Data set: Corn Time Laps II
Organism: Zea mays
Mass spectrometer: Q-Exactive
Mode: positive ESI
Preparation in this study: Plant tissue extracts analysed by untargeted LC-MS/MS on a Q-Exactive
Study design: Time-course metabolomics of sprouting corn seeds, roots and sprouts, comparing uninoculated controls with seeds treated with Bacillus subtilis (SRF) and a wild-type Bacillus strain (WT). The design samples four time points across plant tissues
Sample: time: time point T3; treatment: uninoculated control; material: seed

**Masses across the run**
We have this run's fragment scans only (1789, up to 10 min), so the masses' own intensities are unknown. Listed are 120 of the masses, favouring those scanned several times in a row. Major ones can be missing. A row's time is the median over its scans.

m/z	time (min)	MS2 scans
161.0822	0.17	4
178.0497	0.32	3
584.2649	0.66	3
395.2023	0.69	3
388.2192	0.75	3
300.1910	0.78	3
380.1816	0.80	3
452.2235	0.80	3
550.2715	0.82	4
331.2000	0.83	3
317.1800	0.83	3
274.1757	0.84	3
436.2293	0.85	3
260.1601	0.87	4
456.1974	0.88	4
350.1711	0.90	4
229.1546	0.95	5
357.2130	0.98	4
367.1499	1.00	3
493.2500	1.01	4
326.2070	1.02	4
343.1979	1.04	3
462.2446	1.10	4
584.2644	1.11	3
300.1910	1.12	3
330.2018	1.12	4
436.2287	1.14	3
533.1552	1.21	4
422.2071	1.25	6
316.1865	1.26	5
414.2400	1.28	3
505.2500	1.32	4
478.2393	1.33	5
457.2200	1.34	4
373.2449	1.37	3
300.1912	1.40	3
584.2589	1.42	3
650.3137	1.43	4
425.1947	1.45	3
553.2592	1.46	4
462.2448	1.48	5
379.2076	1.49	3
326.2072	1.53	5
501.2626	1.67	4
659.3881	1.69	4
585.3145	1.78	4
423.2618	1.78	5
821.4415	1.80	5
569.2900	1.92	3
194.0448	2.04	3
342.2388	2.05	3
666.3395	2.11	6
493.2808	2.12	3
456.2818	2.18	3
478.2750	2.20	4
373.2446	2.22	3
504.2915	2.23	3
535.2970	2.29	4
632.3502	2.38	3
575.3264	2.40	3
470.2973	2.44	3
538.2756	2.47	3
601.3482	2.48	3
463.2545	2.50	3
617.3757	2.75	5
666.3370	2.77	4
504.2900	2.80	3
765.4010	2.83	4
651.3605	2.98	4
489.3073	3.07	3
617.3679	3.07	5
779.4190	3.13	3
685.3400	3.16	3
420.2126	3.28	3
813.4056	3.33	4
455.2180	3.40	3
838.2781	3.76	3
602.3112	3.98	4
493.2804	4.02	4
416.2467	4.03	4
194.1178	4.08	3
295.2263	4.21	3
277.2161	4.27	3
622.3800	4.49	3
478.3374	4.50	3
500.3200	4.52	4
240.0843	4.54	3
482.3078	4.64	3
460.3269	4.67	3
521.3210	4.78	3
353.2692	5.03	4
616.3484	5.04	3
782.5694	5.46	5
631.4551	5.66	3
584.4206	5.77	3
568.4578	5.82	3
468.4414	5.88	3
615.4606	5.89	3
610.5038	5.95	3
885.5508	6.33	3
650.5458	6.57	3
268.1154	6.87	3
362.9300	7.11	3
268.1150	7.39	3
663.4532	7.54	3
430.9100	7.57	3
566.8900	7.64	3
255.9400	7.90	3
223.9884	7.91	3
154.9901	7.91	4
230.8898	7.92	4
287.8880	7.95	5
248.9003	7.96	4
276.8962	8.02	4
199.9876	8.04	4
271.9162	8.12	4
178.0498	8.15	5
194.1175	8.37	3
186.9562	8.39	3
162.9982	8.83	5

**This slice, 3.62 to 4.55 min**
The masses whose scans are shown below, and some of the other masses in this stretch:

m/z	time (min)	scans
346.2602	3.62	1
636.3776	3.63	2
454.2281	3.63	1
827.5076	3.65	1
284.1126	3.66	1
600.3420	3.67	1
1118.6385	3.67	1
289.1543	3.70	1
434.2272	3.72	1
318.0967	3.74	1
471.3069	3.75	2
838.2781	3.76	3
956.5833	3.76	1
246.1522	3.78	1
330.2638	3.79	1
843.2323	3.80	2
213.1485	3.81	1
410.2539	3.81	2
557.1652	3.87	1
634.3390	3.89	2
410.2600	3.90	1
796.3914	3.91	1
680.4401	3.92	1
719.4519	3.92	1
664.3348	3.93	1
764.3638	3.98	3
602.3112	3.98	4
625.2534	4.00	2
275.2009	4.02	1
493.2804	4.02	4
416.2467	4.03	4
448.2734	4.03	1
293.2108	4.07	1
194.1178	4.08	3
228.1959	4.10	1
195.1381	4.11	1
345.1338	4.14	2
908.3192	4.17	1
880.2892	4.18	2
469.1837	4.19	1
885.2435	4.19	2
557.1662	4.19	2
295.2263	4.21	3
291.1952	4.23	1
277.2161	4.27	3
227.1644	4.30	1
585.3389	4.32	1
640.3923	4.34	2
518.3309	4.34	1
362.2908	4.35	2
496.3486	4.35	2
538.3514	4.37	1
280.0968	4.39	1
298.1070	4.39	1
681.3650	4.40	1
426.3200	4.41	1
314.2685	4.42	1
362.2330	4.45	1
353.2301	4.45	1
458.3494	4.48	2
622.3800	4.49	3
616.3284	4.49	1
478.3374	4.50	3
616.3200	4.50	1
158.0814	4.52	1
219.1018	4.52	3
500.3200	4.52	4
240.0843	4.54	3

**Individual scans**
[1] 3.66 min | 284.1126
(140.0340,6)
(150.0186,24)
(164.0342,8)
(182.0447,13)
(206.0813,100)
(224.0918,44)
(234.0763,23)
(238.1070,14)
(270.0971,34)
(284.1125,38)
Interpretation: Likely formula C13H17NO6 ([M+H]+, ion C13H18NO6+). Confidence 0.99.
Chance of each structure for C13H17NO6 [M+H]+: 14% COC(=O)C1C(=O)C(=CNCC(=O)O)C(=O)CC1(C)C | 86% something else
Peak assignments: 284.1125 = C13H18NO6+ precursor | 270.0971 = C12H16NO6+ loss of CH2 | 238.1070 = C12H16NO4+ loss of CH2O2 | 234.0763 = C12H12NO4+ | 224.0918 = C11H14NO4+ loss of C2H4O2 | 206.0813 = C11H12NO3+ loss of C2H6O3 | 182.0447 = C8H8NO4+ loss of C5H10O2 | 164.0342 = C8H6NO3+ loss of C5H12O3 | 150.0186 = C7H4NO3+ loss of C6H14O3 | 140.0340 = C6H6NO3+ loss of C7H12O3

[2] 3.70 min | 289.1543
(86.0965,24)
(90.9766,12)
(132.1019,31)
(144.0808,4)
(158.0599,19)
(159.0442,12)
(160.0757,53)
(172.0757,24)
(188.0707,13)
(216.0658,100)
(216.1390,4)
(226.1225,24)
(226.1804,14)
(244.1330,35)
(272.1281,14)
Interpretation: Likely formula C16H20N2O3 ([M+H]+, ion C16H21N2O3+). Confidence 0.75.
Peak assignments: 272.1281 = C16H18NO3+ loss of NH3 | 244.1330 = C15H18NO2+ loss of CH3NO | 226.1225 = C15H16NO+ loss of CH5NO2 | 216.1390 = C14H18NO+ loss of C2H3NO2 | 216.0658 = C12H10NO3+ loss of C4H11N | 188.0707 = C11H10NO2+ loss of C5H11NO | 172.0757 = C11H10NO+ loss of C5H11NO2 | 160.0757 = C10H10NO+ loss of C6H11NO2 | 159.0442 = C10H7O2+ loss of C6H14N2O | 158.0599 = C10H8NO+ loss of C6H13NO2 | 144.0808 = C10H10N+ loss of C6H11NO3 | 132.1019 = C6H14NO2+ loss of C10H7NO | 86.0965 = C5H12N+

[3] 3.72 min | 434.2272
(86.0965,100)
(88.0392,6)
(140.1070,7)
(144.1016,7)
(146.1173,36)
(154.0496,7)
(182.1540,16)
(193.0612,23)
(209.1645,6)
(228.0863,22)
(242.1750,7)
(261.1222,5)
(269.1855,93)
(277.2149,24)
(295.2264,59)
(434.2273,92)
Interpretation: By mass alone: 140.1070 C8H14NO+, 88.0392 C3H6NO2+, 86.0965 C5H12N+. Commonly read as 86.0965 (leucine or isoleucine immonium), though other structures fit. No confident formula. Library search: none.

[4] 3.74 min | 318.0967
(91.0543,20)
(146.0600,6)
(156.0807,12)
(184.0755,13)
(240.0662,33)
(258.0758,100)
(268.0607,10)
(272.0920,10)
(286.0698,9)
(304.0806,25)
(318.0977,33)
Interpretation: Likely formula C16H15NO6 ([M+H]+, ion C16H16NO6+). Confidence 0.96.
Peak assignments: 318.0977 = C16H16NO6+ precursor | 304.0806 = C15H14NO6+ loss of CH2 | 286.0698 = C15H12NO5+ loss of CH4O | 272.0920 = C15H14NO4+ loss of CH2O2 | 268.0607 = C15H10NO4+ | 258.0758 = C14H12NO4+ loss of C2H4O2 | 240.0662 = C14H10NO3+ loss of C2H6O3 | 184.0755 = C12H10NO+ loss of C4H6O5 | 156.0807 = C11H10N+ loss of C5H6O6 | 146.0600 = C9H8NO+ loss of C7H8O5 | 91.0543 = C7H7+

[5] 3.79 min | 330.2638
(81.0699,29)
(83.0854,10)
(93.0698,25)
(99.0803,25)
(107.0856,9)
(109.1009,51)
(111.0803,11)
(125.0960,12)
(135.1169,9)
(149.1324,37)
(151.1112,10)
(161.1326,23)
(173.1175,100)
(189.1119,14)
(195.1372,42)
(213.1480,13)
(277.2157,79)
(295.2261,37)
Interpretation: Likely formula C18H32O4 ([M+NH4]+, ion C18H36NO4+). Confidence 0.90.
Peak assignments: 295.2261 = C18H31O3+ loss of H2O + NH3 | 277.2157 = C18H29O2+ loss of 2 H2O + NH3 | 213.1480 = C12H21O3+ loss of C6H15NO | 189.1119 = C9H17O4+ loss of C9H19N | 173.1175 = C9H17O3+ loss of C9H19NO | 161.1326 = C12H17+ | 151.1112 = C10H15O+ | 149.1324 = C11H17+ | 135.1169 = C10H15+ | 125.0960 = C8H13O+ | 111.0803 = C7H11O+ | 109.1009 = C8H13+ | 107.0856 = C8H11+ | 99.0803 = C6H11O+ | 93.0698 = C7H9+ | 83.0854 = C6H11+ | 81.0699 = C6H9+

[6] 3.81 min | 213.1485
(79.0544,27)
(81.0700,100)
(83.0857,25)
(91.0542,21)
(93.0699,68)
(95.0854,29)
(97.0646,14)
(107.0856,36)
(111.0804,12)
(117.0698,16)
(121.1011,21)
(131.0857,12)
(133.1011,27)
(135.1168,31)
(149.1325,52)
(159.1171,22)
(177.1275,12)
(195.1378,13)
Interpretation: Composition C12H21O3+; not identified further. Confidence 1.00.
Peak assignments: 195.1378 = C12H19O2+ loss of H2O | 177.1275 = C12H17O+ loss of 2 H2O | 159.1171 = C12H15+ loss of 3 H2O | 149.1325 = C11H17+ loss of CH2O2 + H2O | 135.1168 = C10H15+ loss of C2H6O3 | 133.1011 = C10H13+ | 131.0857 = C10H11+ | 121.1011 = C9H13+ loss of C3H8O3 | 117.0698 = C9H9+ | 111.0804 = C7H11O+ loss of C5H10O2 | 107.0856 = C8H11+ loss of C4H10O3 | 97.0646 = C6H9O+ loss of C6H12O2 | 95.0854 = C7H11+ loss of C5H10O3 | 93.0699 = C7H9+ loss of C5H12O3 | 91.0542 = C7H7+ | 83.0857 = C6H11+ loss of C6H10O3 | 81.0700 = C6H9+ loss of C6H12O3 | 79.0544 = C6H7+ loss of C6H14O3

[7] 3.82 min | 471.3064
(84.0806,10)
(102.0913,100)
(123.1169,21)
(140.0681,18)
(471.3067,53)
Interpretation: Tentative composition C24H43N2O7+. Confidence 0.80.
Peak assignments: 471.3067 = C24H43N2O7+ precursor | 123.1169 = C9H15+ | 102.0913 = C5H12NO+ | 84.0806 = C5H10N+

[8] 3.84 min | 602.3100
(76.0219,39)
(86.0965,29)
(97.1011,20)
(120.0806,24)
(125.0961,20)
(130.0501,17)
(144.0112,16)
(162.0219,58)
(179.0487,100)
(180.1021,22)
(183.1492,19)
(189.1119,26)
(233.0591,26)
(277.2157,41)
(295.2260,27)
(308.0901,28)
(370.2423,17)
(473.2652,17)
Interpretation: Likely formula C28H47N3O9S ([M+H]+, ion C28H48N3O9S+). Confidence 0.73. Likely class: Carboxylic acids and derivatives.
Chance of each structure for C28H47N3O9S [M+H]+: 6% CCCCCC(=O)CC(C=CCCCCCCCC(=O)O)SCC(NC(=O)CCC(N)C(=O)O)C(=O)NCC(=O)O (in silico) | 6% CCCCCC=CC(CC(=O)CCCCCCCC(=O)O)SCC(NC(=O)CCC(N)C(=O)O)C(=O)NCC(=O)O (in silico) | 88% something else
Peak assignments: 473.2652 = C26H37N2O6+ | 308.0901 = C10H18N3O6S+ | 295.2260 = C18H31O3+ | 277.2157 = C18H29O2+ | 189.1119 = C9H17O4+ | 183.1492 = C10H19N2O+ | 180.1021 = C10H14NO2+ | 162.0219 = C5H8NO3S+ | 144.0112 = C5H6NO2S+ | 130.0501 = C5H8NO3+ | 125.0961 = C8H13O+ | 120.0806 = C8H10N+ | 97.1011 = C7H13+ | 86.0965 = C5H12N+ | 76.0219 = C2H6NS+

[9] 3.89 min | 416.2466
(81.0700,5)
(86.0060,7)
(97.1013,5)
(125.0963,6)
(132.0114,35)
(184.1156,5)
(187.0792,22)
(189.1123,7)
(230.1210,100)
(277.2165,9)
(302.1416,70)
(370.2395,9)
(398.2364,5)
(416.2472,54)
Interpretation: Tentative composition C21H38NO5S+. A better scan would help confirm this. Confidence 0.68.
Chance of each structure for C21H37NO5S [M+H]+: 10% CCCCCC=CC(CC(=O)CCCCCCCC(=O)O)SCC(N)C(=O)O (in silico) | 90% something else
Peak assignments: 416.2472 = C21H38NO5S+ precursor | 398.2364 = C21H36NO4S+ loss of H2O | 370.2395 = C20H36NO3S+ loss of CH2O2 | 302.1416 = C14H24NO4S+ loss of C7H14O | 277.2165 = C18H29O2+ loss of C3H9NO3S | 230.1210 = C11H20NO2S+ loss of C10H18O3 | 189.1123 = C9H17O4+ | 187.0792 = C9H15O2S+ | 184.1156 = C10H18NS+ | 132.0114 = C4H6NO2S+ | 125.0963 = C8H13O+ | 97.1013 = C7H13+ | 86.0060 = C3H4NS+ | 81.0700 = C6H9+

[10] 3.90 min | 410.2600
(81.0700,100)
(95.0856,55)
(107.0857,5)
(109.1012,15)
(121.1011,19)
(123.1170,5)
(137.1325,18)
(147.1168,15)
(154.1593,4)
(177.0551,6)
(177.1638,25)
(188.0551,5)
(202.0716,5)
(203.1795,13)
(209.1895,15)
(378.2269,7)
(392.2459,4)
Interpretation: By mass alone: 147.1168 C11H15+, 137.1325 C10H17+, 123.1170 C9H15+, 121.1011 C9H13+, 109.1012 C8H13+, 107.0857 C8H11+, 95.0856 C7H11+, 81.0700 C6H9+. No confident formula. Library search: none.

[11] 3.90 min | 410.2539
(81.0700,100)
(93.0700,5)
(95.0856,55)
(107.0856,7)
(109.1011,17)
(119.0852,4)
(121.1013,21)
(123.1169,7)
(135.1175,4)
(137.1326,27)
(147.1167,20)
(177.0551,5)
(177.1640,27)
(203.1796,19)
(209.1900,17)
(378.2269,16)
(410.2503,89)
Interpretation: Losses from the precursor: CH4O to 378.2269. Tentative formulas, best first: C22H36NO6+, score 0.86. If C22H36NO6+: fragments: 378.2269 C21H32NO5+, 209.1900 C14H25O+, 203.1796 C15H23+, 177.1640 C13H21+, 177.0551 C10H9O3+, 147.1167 C11H15+, 137.1326 C10H17+, 135.1175 C10H15+, 123.1169 C9H15+, 121.1013 C9H13+, 119.0852 C9H11+, 109.1011 C8H13+, 107.0856 C8H11+, 95.0856 C7H11+, 93.0700 C7H9+, 81.0700 C6H9+. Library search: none. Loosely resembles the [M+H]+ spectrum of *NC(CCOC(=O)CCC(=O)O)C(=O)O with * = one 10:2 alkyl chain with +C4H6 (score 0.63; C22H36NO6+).

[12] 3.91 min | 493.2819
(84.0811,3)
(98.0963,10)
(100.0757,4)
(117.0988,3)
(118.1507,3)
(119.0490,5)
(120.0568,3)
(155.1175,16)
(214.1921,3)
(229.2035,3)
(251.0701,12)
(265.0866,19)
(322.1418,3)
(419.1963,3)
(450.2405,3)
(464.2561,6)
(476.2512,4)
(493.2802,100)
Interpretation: [M+H]+ of C28H36N4O4; a weak lead is O=C1C2c3cc(ccc3OC2c2ccc(O)cc2)C2CC(O)=NCCCN1CCCCNCCCN2 or something close to it. Confidence 0.52. Likely class: 2-arylbenzofuran flavonoids.
Chance of each structure for C28H36N4O4 [M+H]+: 35% O=C1C2c3cc(ccc3OC2c2ccc(O)cc2)C2CC(O)=NCCCN1CCCCNCCCN2 | 12% O=C1CC2NCCCNCCCCN(CCCN1)C(=O)C=Cc1ccc(O)c(c1)Oc1ccc2cc1 | 11% O=C1CC2NCCCNCCCCN(CCCN1)C(=O)C1c3c(cccc32)OC1c1ccc(O)cc1 | 6% O=C1CC2NCCCCNCCCN(CCCN1)C(=O)C1c3cc2ccc3OC1c1ccc(O)cc1 | 36% something else
Peak assignments: 493.2802 = C28H37N4O4+ precursor | 464.2561 = C27H34N3O4+ loss of CH3N | 450.2405 = C26H32N3O4+ loss of C2H5N | 419.1963 = C25H27N2O4+ loss of C3H10N2 | 322.1418 = C18H18N4O2+• | 265.0866 = C17H13O3+ | 251.0701 = C16H11O3+ | 214.1921 = C11H24N3O+ | 155.1175 = C8H15N2O+ | 120.0568 = C8H8O+• | 119.0490 = C8H7O+ | 100.0757 = C5H10NO+ | 98.0963 = C6H12N+ | 84.0811 = C5H10N+

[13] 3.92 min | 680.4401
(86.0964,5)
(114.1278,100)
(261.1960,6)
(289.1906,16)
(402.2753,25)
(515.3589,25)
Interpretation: Tentative composition C38H58N5O6+. Confidence 0.54.
Peak assignments: 515.3589 = C29H47N4O4+ loss of C9H11NO2 | 402.2753 = C23H36N3O3+ | 289.1906 = C17H25N2O2+ | 261.1960 = C16H25N2O+ | 114.1278 = C7H16N+ | 86.0964 = C5H12N+

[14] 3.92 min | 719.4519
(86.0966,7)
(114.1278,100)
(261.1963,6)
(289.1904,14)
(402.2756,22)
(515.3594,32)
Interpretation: By mass alone: 114.1278 C7H16N+, 86.0966 C5H12N+. No confident formula. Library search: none.

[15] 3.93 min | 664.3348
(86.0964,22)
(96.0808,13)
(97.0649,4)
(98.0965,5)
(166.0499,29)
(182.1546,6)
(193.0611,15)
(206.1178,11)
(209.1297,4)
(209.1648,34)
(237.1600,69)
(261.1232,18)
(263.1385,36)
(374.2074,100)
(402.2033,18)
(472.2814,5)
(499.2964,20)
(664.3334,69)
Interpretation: By mass alone: 98.0965 C6H12N+, 96.0808 C6H10N+, 86.0964 C5H12N+. Commonly read as 86.0964 (leucine or isoleucine immonium), though other structures fit. No confident formula. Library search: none.

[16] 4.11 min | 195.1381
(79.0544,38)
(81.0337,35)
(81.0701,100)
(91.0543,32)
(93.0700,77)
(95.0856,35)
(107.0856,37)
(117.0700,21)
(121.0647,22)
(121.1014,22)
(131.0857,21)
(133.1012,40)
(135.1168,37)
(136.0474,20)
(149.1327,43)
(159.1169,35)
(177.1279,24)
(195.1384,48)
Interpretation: Composition C12H19O2+; not identified further. Confidence 1.00.
Peak assignments: 195.1384 = C12H19O2+ precursor | 177.1279 = C12H17O+ loss of H2O | 159.1169 = C12H15+ loss of 2 H2O | 149.1327 = C11H17+ loss of CH2O2 | 135.1168 = C10H15+ loss of C2H4O2 | 133.1012 = C10H13+ loss of C2H6O2 | 131.0857 = C10H11+ | 121.1014 = C9H13+ loss of C3H6O2 | 121.0647 = C8H9O+ loss of C4H10O | 117.0700 = C9H9+ | 107.0856 = C8H11+ loss of C4H8O2 | 95.0856 = C7H11+ loss of C5H8O2 | 93.0700 = C7H9+ loss of C5H10O2 | 91.0543 = C7H7+ loss of C5H12O2 | 81.0701 = C6H9+ loss of C6H10O2 | 81.0337 = C5H5O+ loss of C7H14O | 79.0544 = C6H7+ loss of C6H12O2

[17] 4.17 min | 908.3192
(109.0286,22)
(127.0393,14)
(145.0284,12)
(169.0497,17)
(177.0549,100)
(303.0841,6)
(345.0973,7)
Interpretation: Likely formula C42H50O21 ([M+NH4]+, ion C42H54NO21+). Confidence 0.91. Likely class: Carboxylic acids and derivatives.
Peak assignments: 345.0973 = C18H17O7+ | 177.0549 = C10H9O3+ | 169.0497 = C8H9O4+ | 145.0284 = C9H5O2+ | 127.0393 = C6H7O3+ | 109.0286 = C6H5O2+

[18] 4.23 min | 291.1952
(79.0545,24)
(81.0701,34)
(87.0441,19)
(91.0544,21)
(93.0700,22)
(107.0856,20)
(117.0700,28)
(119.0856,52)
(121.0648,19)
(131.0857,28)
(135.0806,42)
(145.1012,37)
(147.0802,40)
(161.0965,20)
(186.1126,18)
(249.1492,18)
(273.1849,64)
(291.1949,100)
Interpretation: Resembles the [M+H-2H2O]+ spectrum of FA 18:2;O3 (m/z 293.2111); the precursor differs by -H2. That gives C18H27O3+. The formula is firmer than the structure.
Peak assignments: 291.1949 = C18H27O3+ precursor | 273.1849 = C18H25O2+ loss of H2O | 161.0965 = C11H13O+ loss of C7H14O2 | 147.0802 = C10H11O+ loss of C8H16O2 | 145.1012 = C11H13+ loss of C7H14O3 | 135.0806 = C9H11O+ loss of C9H16O2 | 131.0857 = C10H11+ loss of C8H16O3 | 121.0648 = C8H9O+ loss of C10H18O2 | 119.0856 = C9H11+ loss of C9H16O3 | 117.0700 = C9H9+ loss of C9H18O3 | 107.0856 = C8H11+ loss of C10H16O3 | 93.0700 = C7H9+ loss of C11H18O3 | 91.0544 = C7H7+ | 81.0701 = C6H9+ | 79.0545 = C6H7+

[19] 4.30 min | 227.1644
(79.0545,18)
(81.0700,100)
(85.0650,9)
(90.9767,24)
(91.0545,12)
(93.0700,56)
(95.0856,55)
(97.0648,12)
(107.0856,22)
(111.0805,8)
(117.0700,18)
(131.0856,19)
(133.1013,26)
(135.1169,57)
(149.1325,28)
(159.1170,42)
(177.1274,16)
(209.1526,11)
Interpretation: Composition C13H23O3+; not identified further. Confidence 1.00.
Peak assignments: 209.1526 = C13H21O2+ loss of H2O | 177.1274 = C12H17O+ | 159.1170 = C12H15+ | 149.1325 = C11H17+ loss of C2H6O3 | 135.1169 = C10H15+ loss of C3H8O3 | 133.1013 = C10H13+ | 131.0856 = C10H11+ | 117.0700 = C9H9+ | 111.0805 = C7H11O+ loss of C6H12O2 | 107.0856 = C8H11+ loss of C5H12O3 | 97.0648 = C6H9O+ loss of C7H14O2 | 95.0856 = C7H11+ loss of C6H12O3 | 93.0700 = C7H9+ loss of C6H14O3 | 91.0545 = C7H7+ | 85.0650 = C5H9O+ loss of C8H14O2 | 81.0700 = C6H9+ loss of C7H14O3 | 79.0545 = C6H7+ loss of C7H16O3

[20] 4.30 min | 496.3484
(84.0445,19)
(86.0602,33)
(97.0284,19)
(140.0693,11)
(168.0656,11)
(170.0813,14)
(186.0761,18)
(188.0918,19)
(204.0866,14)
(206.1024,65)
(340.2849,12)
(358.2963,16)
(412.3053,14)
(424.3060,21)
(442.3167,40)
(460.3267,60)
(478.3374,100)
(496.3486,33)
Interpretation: Likely formula C24H49NO9 ([M+H]+, ion C24H50NO9+). Confidence 0.81.
Peak assignments: 496.3486 = C24H50NO9+ precursor | 478.3374 = C24H48NO8+ loss of H2O | 460.3267 = C24H46NO7+ loss of 2 H2O | 442.3167 = C24H44NO6+ loss of 3 H2O | 424.3060 = C24H42NO5+ | 412.3053 = C23H42NO5+ | 358.2963 = C20H40NO4+ loss of C4H10O5 | 206.1024 = C8H16NO5+ | 204.0866 = C8H14NO5+ | 188.0918 = C8H14NO4+ | 186.0761 = C8H12NO4+ | 170.0813 = C8H12NO3+ | 168.0656 = C8H10NO3+ | 97.0284 = C5H5O2+ | 86.0602 = C4H8NO+ | 84.0445 = C4H6NO+

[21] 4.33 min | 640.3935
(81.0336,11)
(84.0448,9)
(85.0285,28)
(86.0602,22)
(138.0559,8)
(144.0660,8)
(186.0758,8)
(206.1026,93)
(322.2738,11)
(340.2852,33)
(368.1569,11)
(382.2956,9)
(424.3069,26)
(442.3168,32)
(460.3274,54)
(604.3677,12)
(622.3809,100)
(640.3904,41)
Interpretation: Likely formula C30H57NO13 ([M+H]+, ion C30H58NO13+). Confidence 0.96.
Chance of each structure for C30H57NO13 [M+H]+: 8% CCCCCCCCCCCCC(O)C=CC(O)C(N)C(O)C1OC(CO)C(OC2OC(CO)C(O)C(O)C2O)C(O)C1O | 6% CCCCCCCCCCCCCC=CC(O)C(N)C(O)C1(CO)OC(OC2C(CO)OC(O)C(O)C2O)C(O)C(O)C1O | 86% something else
Peak assignments: 640.3904 = C30H58NO13+ precursor | 622.3809 = C30H56NO12+ loss of H2O | 604.3677 = C30H54NO11+ loss of 2 H2O | 460.3274 = C24H46NO7+ loss of C6H12O6 | 442.3168 = C24H44NO6+ loss of C6H14O7 | 382.2956 = C22H40NO4+ | 368.1569 = C14H26NO10+ | 340.2852 = C20H38NO3+ | 322.2738 = C20H36NO2+ | 206.1026 = C8H16NO5+ | 186.0758 = C8H12NO4+ | 144.0660 = C6H10NO3+ | 138.0559 = C7H8NO2+ | 86.0602 = C4H8NO+ | 85.0285 = C4H5O2+ | 84.0448 = C4H6NO+ | 81.0336 = C5H5O+

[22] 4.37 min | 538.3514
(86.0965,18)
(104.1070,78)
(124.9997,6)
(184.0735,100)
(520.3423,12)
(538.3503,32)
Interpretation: [M+H]+ of LPC 18:1;O, C26H52NO8P. Confidence 0.91.
Peak assignments: 538.3503 = C26H53NO8P+ precursor | 520.3423 = C26H51NO7P+ loss of H2O | 184.0735 = C5H15NO4P+ | 124.9997 = C2H6O4P+ | 104.1070 = C5H14NO+ | 86.0965 = C5H12N+

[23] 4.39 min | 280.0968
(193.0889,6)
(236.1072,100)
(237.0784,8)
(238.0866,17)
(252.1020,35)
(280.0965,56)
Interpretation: Tentative composition C17H14NO3+. Confidence 0.69.
Peak assignments: 280.0965 = C17H14NO3+ precursor | 252.1020 = C16H14NO2+ loss of CO | 238.0866 = C15H12NO2+ loss of C2H2O | 236.1072 = C16H14NO+ loss of CO2

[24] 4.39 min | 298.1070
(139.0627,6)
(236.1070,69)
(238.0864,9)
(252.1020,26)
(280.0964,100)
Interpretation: Tentative composition C17H16NO4+. Confidence 0.57.
Peak assignments: 280.0964 = C17H14NO3+ loss of H2O | 252.1020 = C16H14NO2+ loss of CH2O2 | 238.0864 = C15H12NO2+ loss of C2H4O2 | 236.1070 = C16H14NO+ loss of CH2O3

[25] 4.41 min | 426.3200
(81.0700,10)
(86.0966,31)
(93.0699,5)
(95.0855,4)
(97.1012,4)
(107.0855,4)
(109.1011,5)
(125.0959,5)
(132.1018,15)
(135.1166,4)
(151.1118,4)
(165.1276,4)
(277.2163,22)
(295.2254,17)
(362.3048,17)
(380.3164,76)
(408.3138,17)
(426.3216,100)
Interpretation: Composition C24H44NO5+; not identified further. Confidence 0.99. Likely class: Carboxylic acids and derivatives.
Peak assignments: 426.3216 = C24H44NO5+ precursor | 380.3164 = C23H42NO3+ loss of CH2O2 | 362.3048 = C23H40NO2+ loss of CH2O2 + H2O | 295.2254 = C18H31O3+ loss of C6H13NO2 | 277.2163 = C18H29O2+ loss of C6H15NO3 | 165.1276 = C11H17O+ | 151.1118 = C10H15O+ | 135.1166 = C10H15+ | 132.1018 = C6H14NO2+ | 125.0959 = C8H13O+ | 109.1011 = C8H13+ | 107.0855 = C8H11+ | 97.1012 = C7H13+ | 95.0855 = C7H11+ | 93.0699 = C7H9+ | 86.0966 = C5H12N+ | 81.0700 = C6H9+

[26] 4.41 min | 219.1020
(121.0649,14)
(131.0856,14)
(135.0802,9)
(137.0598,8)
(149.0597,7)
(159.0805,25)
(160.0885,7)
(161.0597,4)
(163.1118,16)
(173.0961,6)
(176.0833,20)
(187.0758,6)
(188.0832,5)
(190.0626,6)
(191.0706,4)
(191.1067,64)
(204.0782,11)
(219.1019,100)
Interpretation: Composition C13H15O3+; not identified further. Confidence 1.00.
Peak assignments: 219.1019 = C13H15O3+ precursor | 204.0782 = C12H12O3+• | 191.1067 = C12H15O2+ loss of CO | 191.0706 = C11H11O3+ loss of C2H4 | 187.0758 = C12H11O2+ loss of CH4O | 176.0833 = C11H12O2+• | 173.0961 = C12H13O+ loss of CH2O2 | 163.1118 = C11H15O+ loss of C2O2 | 161.0597 = C10H9O2+ loss of C3H6O | 160.0885 = C11H12O+• | 159.0805 = C11H11O+ loss of C2H4O2 | 149.0597 = C9H9O2+ loss of C4H6O | 137.0598 = C8H9O2+ loss of C5H6O | 135.0802 = C9H11O+ loss of C4H4O2 | 131.0856 = C10H11+ loss of C3H4O3 | 121.0649 = C8H9O+ loss of C5H6O2

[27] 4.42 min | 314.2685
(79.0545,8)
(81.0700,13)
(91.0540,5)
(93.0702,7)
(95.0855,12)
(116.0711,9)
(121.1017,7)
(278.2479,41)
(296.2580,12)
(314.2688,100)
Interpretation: Composition C18H36NO3+; not identified further. Confidence 0.99.
Chance of each structure for C18H35NO3 [M+H]+: 34% Prosopinine, CCC(=O)CCCCCCCCCC1CCC(O)C(CO)N1 | 5% CC1NC(CCCCCCCCCCCC(=O)O)CCC1O | 61% something else
Peak assignments: 314.2688 = C18H36NO3+ precursor | 296.2580 = C18H34NO2+ loss of H2O | 278.2479 = C18H32NO+ loss of 2 H2O | 121.1017 = C9H13+ | 116.0711 = C5H10NO2+ loss of C13H26O | 95.0855 = C7H11+ | 93.0702 = C7H9+ | 91.0540 = C7H7+ | 81.0700 = C6H9+ | 79.0545 = C6H7+

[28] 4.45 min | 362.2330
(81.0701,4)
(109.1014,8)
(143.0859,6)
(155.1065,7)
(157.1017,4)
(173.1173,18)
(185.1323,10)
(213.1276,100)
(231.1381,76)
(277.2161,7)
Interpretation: Tentative composition C21H32NO4+. Confidence 0.51.
Peak assignments: 277.2161 = C18H29O2+ loss of C3H3NO2 | 231.1381 = C15H19O2+ loss of C6H13NO2 | 213.1276 = C15H17O+ loss of C6H15NO3 | 185.1323 = C14H17+ loss of C7H15NO4 | 173.1173 = C9H17O3+ loss of C12H15NO | 157.1017 = C12H13+ | 155.1065 = C9H15O2+ | 143.0859 = C11H11+ | 109.1014 = C8H13+ | 81.0701 = C6H9+

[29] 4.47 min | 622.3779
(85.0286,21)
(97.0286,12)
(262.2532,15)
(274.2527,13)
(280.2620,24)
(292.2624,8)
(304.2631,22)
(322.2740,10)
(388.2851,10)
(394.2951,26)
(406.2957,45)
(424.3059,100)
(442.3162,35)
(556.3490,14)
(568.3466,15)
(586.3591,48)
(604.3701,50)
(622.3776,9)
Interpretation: Likely formula C30H55NO12 ([M+H]+, ion C30H56NO12+). Confidence 0.73.
Peak assignments: 622.3776 = C30H56NO12+ precursor | 604.3701 = C30H54NO11+ loss of H2O | 586.3591 = C30H52NO10+ loss of 2 H2O | 568.3466 = C30H50NO9+ loss of 3 H2O | 556.3490 = C29H50NO9+ | 442.3162 = C24H44NO6+ loss of C6H12O6 | 424.3059 = C24H42NO5+ loss of C6H14O7 | 394.2951 = C23H40NO4+ | 322.2740 = C20H36NO2+ | 304.2631 = C20H34NO+ | 292.2624 = C19H34NO+ | 274.2527 = C19H32N+ | 262.2532 = C18H32N+ | 97.0286 = C5H5O2+ | 85.0286 = C4H5O2+

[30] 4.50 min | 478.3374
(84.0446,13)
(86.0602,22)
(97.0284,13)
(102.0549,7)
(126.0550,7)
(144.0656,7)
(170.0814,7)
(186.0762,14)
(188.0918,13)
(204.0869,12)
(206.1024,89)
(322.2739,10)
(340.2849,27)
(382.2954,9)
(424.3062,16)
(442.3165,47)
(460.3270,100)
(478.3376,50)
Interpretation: Likely formula C24H47NO8 ([M+H]+, ion C24H48NO8+). Confidence 0.96.
Peak assignments: 478.3376 = C24H48NO8+ precursor | 460.3270 = C24H46NO7+ loss of H2O | 442.3165 = C24H44NO6+ loss of 2 H2O | 424.3062 = C24H42NO5+ loss of 3 H2O | 382.2954 = C22H40NO4+ | 340.2849 = C20H38NO3+ loss of C4H10O5 | 206.1024 = C8H16NO5+ | 204.0869 = C8H14NO5+ | 188.0918 = C8H14NO4+ | 186.0762 = C8H12NO4+ | 170.0814 = C8H12NO3+ | 144.0656 = C6H10NO3+ | 126.0550 = C6H8NO2+ | 102.0549 = C4H8NO2+ | 97.0284 = C5H5O2+ | 86.0602 = C4H8NO+ | 84.0446 = C4H6NO+

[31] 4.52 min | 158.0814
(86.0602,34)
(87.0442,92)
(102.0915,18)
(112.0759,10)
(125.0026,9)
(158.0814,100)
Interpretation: Tentative composition C7H12NO3+. Confidence 0.76.
Peak assignments: 158.0814 = C7H12NO3+ precursor | 112.0759 = C6H10NO+ loss of CH2O2 | 102.0915 = C5H12NO+ loss of C2O2 | 87.0442 = C4H7O2+ loss of C3H5NO | 86.0602 = C4H8NO+ loss of C3H4O2

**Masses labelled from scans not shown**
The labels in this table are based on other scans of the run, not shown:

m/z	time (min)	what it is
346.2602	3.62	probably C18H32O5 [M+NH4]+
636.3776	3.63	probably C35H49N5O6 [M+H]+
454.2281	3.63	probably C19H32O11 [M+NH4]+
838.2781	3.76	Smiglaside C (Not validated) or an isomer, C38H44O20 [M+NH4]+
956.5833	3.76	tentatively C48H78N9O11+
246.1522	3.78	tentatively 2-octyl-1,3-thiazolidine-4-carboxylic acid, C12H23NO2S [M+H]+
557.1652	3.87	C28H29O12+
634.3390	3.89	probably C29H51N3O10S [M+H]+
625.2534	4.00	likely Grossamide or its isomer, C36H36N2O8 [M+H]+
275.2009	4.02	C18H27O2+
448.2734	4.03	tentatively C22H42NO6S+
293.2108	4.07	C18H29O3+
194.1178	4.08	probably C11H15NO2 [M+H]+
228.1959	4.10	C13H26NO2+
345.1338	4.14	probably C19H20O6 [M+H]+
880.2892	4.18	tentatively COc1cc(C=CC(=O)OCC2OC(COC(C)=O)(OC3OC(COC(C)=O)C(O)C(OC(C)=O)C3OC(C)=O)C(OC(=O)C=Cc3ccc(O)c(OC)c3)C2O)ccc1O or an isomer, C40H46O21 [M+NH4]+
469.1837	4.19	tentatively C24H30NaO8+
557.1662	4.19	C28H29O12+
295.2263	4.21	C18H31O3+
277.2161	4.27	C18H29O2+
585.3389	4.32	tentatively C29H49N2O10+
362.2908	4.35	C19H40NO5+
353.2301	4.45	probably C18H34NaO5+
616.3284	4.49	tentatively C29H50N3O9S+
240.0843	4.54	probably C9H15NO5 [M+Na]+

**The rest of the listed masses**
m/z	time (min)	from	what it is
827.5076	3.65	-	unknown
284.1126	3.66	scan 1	probably C13H17NO6 [M+H]+
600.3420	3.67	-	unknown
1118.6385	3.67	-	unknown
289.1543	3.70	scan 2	probably C16H20N2O3 [M+H]+
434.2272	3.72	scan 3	unknown
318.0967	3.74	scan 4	probably C16H15NO6 [M+H]+
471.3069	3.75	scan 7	tentatively C24H43N2O7+
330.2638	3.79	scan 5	probably C18H32O4 [M+NH4]+
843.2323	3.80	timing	probably [M+Na]+ of the molecule that gives 838.2781 (Smiglaside C (Not validated) or an isomer)
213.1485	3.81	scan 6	C12H21O3+
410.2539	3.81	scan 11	unknown
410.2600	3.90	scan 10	unknown
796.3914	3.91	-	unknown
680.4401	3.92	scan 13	tentatively C38H58N5O6+
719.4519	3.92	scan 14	unknown
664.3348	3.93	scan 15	unknown
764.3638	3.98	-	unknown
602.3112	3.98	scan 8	probably C28H47N3O9S [M+H]+
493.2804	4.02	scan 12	tentatively O=C1C2c3cc(ccc3OC2c2ccc(O)cc2)C2CC(O)=NCCCN1CCCCNCCCN2 or an isomer, C28H36N4O4 [M+H]+
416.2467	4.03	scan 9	tentatively C21H38NO5S+
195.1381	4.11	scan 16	C12H19O2+
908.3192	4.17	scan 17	probably C42H50O21 [M+NH4]+
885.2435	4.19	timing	probably [M+Na]+ of the molecule that gives 880.2892 (C40H46O21)
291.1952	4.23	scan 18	C18H27O3+
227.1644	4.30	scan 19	C13H23O3+
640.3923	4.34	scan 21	probably C30H57NO13 [M+H]+
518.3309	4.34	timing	probably [M+Na]+ of the molecule that gives 496.3486 (C24H49NO9)
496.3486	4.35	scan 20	probably C24H49NO9 [M+H]+
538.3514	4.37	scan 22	LPC 18:1;O, C26H52NO8P [M+H]+
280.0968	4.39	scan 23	tentatively C17H14NO3+
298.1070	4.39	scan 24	tentatively C17H16NO4+
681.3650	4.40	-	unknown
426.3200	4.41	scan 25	C24H44NO5+
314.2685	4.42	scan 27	C18H36NO3+
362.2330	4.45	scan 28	tentatively C21H32NO4+
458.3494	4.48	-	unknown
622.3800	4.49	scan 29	probably C30H55NO12 [M+H]+
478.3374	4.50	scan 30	probably C24H47NO8 [M+H]+
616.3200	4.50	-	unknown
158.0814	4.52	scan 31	tentatively C7H12NO3+
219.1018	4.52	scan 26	C13H15O3+
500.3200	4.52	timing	probably [M+Na]+ of the molecule that gives 478.3374 (C24H47NO8)

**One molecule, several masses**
- At 3.76 min, 2 masses probably come from one molecule, Smiglaside C (Not validated) or an isomer (C38H44O20): 838.2781 [M+NH4]+ and 843.2323 [M+Na]+.
- At 4.18 min, 2 masses probably come from one molecule, tentatively COc1cc(C=CC(=O)OCC2OC(COC(C)=O)(OC3OC(COC(C)=O)C(O)C(OC(C)=O)C3OC(C)=O)C(OC(=O)C=Cc3ccc(O)c(OC)c3)C2O)ccc1O or an isomer (C40H46O21): 880.2892 [M+NH4]+ and 885.2435 [M+Na]+.
- At 4.35 min, 2 masses probably come from one molecule, C24H49NO9: 496.3486 [M+H]+ and 518.3309 [M+Na]+.
- At 4.50 min, 2 masses probably come from one molecule, C24H47NO8: 478.3374 [M+H]+ and 500.3200 [M+Na]+.